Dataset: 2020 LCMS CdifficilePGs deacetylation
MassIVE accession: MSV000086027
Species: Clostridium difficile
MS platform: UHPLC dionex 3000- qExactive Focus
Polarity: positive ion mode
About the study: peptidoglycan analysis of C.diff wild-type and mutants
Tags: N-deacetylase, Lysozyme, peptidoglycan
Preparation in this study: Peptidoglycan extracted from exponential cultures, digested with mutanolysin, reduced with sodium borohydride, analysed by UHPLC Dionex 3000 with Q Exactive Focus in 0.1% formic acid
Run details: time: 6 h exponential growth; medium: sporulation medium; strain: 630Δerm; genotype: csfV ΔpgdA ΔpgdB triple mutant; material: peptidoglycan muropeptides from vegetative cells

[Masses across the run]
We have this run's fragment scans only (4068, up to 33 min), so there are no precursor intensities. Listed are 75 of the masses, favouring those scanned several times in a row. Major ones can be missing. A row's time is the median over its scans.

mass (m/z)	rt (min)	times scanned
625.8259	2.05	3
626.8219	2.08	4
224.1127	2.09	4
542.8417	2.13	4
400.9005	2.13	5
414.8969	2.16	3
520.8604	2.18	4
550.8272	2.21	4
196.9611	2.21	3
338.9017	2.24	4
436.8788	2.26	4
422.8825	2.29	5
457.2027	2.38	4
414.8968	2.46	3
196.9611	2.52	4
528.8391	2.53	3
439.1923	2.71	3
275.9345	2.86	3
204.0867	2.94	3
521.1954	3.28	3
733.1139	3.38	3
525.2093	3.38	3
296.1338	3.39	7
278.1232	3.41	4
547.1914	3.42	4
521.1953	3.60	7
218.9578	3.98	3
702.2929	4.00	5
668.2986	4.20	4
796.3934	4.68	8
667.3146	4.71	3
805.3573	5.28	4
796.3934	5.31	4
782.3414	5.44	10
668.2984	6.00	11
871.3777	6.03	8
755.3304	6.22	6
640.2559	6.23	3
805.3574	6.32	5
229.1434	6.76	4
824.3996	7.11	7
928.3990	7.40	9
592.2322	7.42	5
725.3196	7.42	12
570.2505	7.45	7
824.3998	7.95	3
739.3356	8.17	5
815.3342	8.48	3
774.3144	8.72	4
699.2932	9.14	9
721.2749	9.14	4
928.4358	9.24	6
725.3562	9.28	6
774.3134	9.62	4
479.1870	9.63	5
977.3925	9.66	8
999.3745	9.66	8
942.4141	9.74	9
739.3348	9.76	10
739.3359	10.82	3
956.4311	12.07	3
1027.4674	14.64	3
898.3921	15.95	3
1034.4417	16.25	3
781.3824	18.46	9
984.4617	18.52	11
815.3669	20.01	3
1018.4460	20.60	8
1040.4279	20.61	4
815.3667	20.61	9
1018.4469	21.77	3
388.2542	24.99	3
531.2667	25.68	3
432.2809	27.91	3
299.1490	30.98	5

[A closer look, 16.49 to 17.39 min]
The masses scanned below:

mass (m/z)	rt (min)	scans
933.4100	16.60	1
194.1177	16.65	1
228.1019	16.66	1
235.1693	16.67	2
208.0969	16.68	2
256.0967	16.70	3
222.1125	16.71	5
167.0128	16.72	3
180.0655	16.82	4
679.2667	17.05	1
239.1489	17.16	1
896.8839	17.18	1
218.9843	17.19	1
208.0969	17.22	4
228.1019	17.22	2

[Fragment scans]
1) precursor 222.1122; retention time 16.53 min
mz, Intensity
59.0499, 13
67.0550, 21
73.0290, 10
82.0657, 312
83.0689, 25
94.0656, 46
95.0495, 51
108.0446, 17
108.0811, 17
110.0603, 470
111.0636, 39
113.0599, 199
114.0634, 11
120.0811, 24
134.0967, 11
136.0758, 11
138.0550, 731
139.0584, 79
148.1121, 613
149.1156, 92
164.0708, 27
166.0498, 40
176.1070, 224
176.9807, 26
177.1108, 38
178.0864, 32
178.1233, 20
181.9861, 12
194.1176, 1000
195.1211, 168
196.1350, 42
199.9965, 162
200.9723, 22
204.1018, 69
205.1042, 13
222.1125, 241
Likely formula C12H15NO3 ([M+H]+, ion C12H16NO3+). Confidence 0.82.
Peak assignments:
m/z 82.0657 C5H8N+ (loss of C7H8O3)
m/z 94.0656 C6H8N+ (loss of C6H8O3)
m/z 95.0495 C6H7O+ (loss of C6H9NO2)
m/z 110.0603 C6H8NO+ (loss of C6H8O2)
m/z 113.0599 C6H9O2+ (loss of C6H7NO)
m/z 138.0550 C7H8NO2+ (loss of C5H8O)
m/z 148.1121 C10H14N+ (loss of C2H2O3)
m/z 166.0498 C8H8NO3+ (loss of C4H8)
m/z 176.1070 C11H14NO+ (loss of CH2O2)
m/z 194.1176 C11H16NO2+ (loss of CO)
m/z 204.1018 C12H14NO2+ (loss of H2O)
m/z 222.1125 C12H16NO3+ (precursor)

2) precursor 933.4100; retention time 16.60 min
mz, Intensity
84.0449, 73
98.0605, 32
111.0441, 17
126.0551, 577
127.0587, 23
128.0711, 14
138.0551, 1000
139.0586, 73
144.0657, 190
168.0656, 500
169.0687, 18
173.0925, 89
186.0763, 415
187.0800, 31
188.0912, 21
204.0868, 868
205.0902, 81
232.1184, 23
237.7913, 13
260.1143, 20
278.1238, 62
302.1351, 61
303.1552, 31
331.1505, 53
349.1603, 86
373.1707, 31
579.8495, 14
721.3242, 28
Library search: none. Formula: undetermined. By mass alone: 173.0925 C7H13N2O3+, 168.0656 C8H10NO3+, 144.0657 C6H10NO3+, 138.0551 C7H8NO2+, 126.0551 C6H8NO2+, 84.0449 C4H6NO+.

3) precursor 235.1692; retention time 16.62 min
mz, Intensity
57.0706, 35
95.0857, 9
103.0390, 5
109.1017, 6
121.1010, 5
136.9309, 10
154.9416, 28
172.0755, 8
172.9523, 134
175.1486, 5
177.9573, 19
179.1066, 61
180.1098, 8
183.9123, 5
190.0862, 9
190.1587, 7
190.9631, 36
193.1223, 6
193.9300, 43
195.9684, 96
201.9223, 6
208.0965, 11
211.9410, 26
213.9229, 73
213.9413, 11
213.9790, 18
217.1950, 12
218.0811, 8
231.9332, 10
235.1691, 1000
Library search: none. Formula: undetermined. By mass alone: 95.0857 C7H11+, 57.0706 C4H9+.

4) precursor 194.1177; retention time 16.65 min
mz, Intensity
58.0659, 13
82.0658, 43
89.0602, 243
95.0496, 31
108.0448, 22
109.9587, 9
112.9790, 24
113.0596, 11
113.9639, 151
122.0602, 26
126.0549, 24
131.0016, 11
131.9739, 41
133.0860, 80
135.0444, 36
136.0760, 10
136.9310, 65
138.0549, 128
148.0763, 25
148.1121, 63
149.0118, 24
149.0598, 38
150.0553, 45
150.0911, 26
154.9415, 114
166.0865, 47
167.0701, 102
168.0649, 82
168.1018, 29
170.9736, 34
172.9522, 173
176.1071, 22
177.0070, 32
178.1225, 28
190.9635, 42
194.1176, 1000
Ion formula probably C11H16NO2+.

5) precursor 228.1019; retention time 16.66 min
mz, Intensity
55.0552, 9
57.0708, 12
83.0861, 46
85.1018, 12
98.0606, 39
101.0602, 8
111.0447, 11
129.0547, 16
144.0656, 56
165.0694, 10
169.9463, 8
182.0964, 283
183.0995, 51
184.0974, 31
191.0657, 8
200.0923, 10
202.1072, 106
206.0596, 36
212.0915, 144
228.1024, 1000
Likely formula C14H13NO2 ([M+H]+, ion C14H14NO2+).

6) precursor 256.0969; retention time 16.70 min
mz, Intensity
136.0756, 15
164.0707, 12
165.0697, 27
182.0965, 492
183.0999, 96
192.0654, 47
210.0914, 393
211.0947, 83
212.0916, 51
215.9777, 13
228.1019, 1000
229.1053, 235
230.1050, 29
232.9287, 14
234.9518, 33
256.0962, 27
Ion formula probably C15H14NO3+. Confidence 0.77.
Peak assignments:
m/z 182.0965 C13H12N+ (loss of C2H2O3)
m/z 192.0654 C10H10NO3+ (loss of C5H4)
m/z 210.0914 C14H12NO+ (loss of CH2O2)
m/z 228.1019 C14H14NO2+ (loss of CO)
m/z 256.0962 C15H14NO3+ (precursor)

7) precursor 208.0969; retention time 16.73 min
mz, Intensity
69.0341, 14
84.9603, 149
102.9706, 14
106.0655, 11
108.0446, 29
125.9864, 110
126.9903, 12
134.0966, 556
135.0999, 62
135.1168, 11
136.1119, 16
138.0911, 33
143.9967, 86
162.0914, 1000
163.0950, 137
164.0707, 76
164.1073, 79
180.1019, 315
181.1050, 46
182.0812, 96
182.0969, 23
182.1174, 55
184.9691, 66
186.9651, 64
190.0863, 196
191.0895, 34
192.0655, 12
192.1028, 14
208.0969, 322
Likely formula C11H13NO3 ([M+H]+, ion C11H14NO3+). Confidence 0.73.
Peak assignments:
m/z 134.0966 C9H12N+ (loss of C2H2O3)
m/z 162.0914 C10H12NO+ (loss of CH2O2)
m/z 164.0707 C9H10NO2+ (loss of C2H4O)
m/z 164.1073 C10H14NO+ (loss of CO2)
m/z 180.1019 C10H14NO2+ (loss of CO)
m/z 182.0812 C9H12NO3+ (loss of C2H2)
m/z 190.0863 C11H12NO2+ (loss of H2O)
m/z 208.0969 C11H14NO3+ (precursor)

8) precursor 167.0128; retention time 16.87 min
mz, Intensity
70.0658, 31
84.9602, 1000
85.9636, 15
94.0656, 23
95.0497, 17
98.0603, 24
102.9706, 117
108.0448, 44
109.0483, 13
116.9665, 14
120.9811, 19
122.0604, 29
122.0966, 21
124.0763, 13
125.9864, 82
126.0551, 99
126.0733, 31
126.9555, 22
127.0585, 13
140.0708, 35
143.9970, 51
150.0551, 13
Likely calcium adduct ion: CaC5H7N2O2+. Confidence 0.89.

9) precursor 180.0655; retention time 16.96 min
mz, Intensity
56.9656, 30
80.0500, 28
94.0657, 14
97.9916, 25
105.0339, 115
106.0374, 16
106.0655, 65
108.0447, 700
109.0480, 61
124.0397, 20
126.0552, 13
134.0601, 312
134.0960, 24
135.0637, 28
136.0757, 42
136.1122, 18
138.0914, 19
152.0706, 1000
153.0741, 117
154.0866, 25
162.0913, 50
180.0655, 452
Likely formula C9H9NO3 ([M+H]+, ion C9H10NO3+). Confidence 0.90.
Peak assignments:
m/z 105.0339 C7H5O+ (loss of C2H5NO2)
m/z 106.0655 C7H8N+ (loss of C2H2O3)
m/z 108.0447 C6H6NO+ (loss of C3H4O2)
m/z 134.0601 C8H8NO+ (loss of CH2O2)
m/z 136.0757 C8H10NO+ (loss of CO2)
m/z 152.0706 C8H10NO2+ (loss of CO)
m/z 180.0655 C9H10NO3+ (precursor)

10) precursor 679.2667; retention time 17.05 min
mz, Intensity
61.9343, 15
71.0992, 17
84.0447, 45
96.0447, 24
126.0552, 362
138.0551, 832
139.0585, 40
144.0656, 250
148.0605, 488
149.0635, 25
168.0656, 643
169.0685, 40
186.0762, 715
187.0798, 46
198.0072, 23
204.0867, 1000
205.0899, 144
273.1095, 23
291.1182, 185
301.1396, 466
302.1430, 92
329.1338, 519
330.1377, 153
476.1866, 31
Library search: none. Formula: undetermined. By mass alone: 168.0656 C8H10NO3+, 144.0656 C6H10NO3+, 138.0551 C7H8NO2+, 126.0552 C6H8NO2+.

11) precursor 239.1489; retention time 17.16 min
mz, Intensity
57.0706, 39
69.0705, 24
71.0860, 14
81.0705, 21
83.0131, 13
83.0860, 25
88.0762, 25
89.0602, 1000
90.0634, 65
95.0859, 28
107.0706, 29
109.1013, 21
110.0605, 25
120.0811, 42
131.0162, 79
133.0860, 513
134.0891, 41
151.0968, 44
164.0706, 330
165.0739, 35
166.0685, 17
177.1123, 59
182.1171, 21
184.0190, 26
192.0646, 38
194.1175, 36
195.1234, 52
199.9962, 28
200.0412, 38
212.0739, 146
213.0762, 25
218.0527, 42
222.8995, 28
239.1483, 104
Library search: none. Formula: undetermined. By mass alone: 133.0860 C6H13O3+, 89.0602 C4H9O2+. Commonly read as 133.0860 (polyethylene glycol unit), 89.0602 (polyethylene glycol unit), though other structures fit.

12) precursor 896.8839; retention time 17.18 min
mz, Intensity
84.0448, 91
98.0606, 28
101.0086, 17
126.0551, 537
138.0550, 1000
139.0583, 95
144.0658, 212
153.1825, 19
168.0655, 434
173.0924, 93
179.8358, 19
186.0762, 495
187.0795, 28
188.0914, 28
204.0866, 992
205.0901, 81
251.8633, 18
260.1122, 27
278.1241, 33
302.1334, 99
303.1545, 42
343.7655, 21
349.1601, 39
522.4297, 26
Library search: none. Formula: undetermined. By mass alone: 173.0924 C7H13N2O3+, 168.0655 C8H10NO3+, 144.0658 C6H10NO3+, 138.0550 C7H8NO2+, 126.0551 C6H8NO2+, 84.0448 C4H6NO+.

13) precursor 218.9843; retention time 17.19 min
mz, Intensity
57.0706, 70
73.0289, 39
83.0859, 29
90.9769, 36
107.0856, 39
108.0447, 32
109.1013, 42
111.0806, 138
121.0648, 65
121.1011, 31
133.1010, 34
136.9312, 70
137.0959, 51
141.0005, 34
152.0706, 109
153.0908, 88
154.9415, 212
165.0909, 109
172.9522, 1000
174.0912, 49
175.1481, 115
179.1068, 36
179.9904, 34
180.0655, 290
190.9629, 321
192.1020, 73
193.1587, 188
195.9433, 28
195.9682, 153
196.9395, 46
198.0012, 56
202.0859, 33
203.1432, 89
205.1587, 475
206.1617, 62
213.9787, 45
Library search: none. Formula: undetermined.

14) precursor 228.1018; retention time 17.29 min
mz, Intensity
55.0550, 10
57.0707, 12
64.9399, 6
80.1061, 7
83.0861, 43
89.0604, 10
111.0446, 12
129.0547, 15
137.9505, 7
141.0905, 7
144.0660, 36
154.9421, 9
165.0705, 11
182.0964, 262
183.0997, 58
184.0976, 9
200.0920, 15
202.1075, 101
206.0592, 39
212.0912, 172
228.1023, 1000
Likely formula C14H13NO2 ([M+H]+, ion C14H14NO2+).

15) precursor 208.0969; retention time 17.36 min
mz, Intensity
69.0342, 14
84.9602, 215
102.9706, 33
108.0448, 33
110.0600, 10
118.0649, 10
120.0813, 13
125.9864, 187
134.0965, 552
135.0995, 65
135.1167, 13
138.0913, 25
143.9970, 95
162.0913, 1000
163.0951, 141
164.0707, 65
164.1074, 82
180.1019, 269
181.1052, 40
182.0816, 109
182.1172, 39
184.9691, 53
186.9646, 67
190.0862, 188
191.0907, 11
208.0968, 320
Likely formula C11H13NO3 ([M+H]+, ion C11H14NO3+). Confidence 0.73.
Peak assignments:
m/z 134.0965 C9H12N+ (loss of C2H2O3)
m/z 162.0913 C10H12NO+ (loss of CH2O2)
m/z 164.0707 C9H10NO2+ (loss of C2H4O)
m/z 164.1074 C10H14NO+ (loss of CO2)
m/z 180.1019 C10H14NO2+ (loss of CO)
m/z 182.0816 C9H12NO3+ (loss of C2H2)
m/z 190.0862 C11H12NO2+ (loss of H2O)
m/z 208.0968 C11H14NO3+ (precursor)

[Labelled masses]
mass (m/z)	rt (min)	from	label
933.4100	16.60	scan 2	not assigned
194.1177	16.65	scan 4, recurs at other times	tentatively C11H16NO2+ (perhaps background, or a peak's tail)
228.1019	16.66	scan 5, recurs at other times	probably C14H13NO2 [M+H]+ (perhaps background, or a peak's tail)
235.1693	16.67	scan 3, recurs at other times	not assigned (perhaps background, or a peak's tail)
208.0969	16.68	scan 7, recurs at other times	probably C11H13NO3 [M+H]+ (perhaps background, or a peak's tail)
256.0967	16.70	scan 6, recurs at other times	tentatively C15H14NO3+ (perhaps background, or a peak's tail)
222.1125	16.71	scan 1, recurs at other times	probably C12H15NO3 [M+H]+ (perhaps background, or a peak's tail)
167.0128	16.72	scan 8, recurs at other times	probably a calcium adduct ion (perhaps background, or a peak's tail)
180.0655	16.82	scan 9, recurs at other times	probably C9H9NO3 [M+H]+ (perhaps background, or a peak's tail)
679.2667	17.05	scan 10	not assigned
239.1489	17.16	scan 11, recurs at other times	not assigned (perhaps background, or a peak's tail)
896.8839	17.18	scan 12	not assigned
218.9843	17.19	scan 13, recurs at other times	not assigned (perhaps background, or a peak's tail)
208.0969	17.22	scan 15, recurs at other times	probably C11H13NO3 [M+H]+ (perhaps background, or a peak's tail)
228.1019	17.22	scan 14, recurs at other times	probably C14H13NO2 [M+H]+ (perhaps background, or a peak's tail)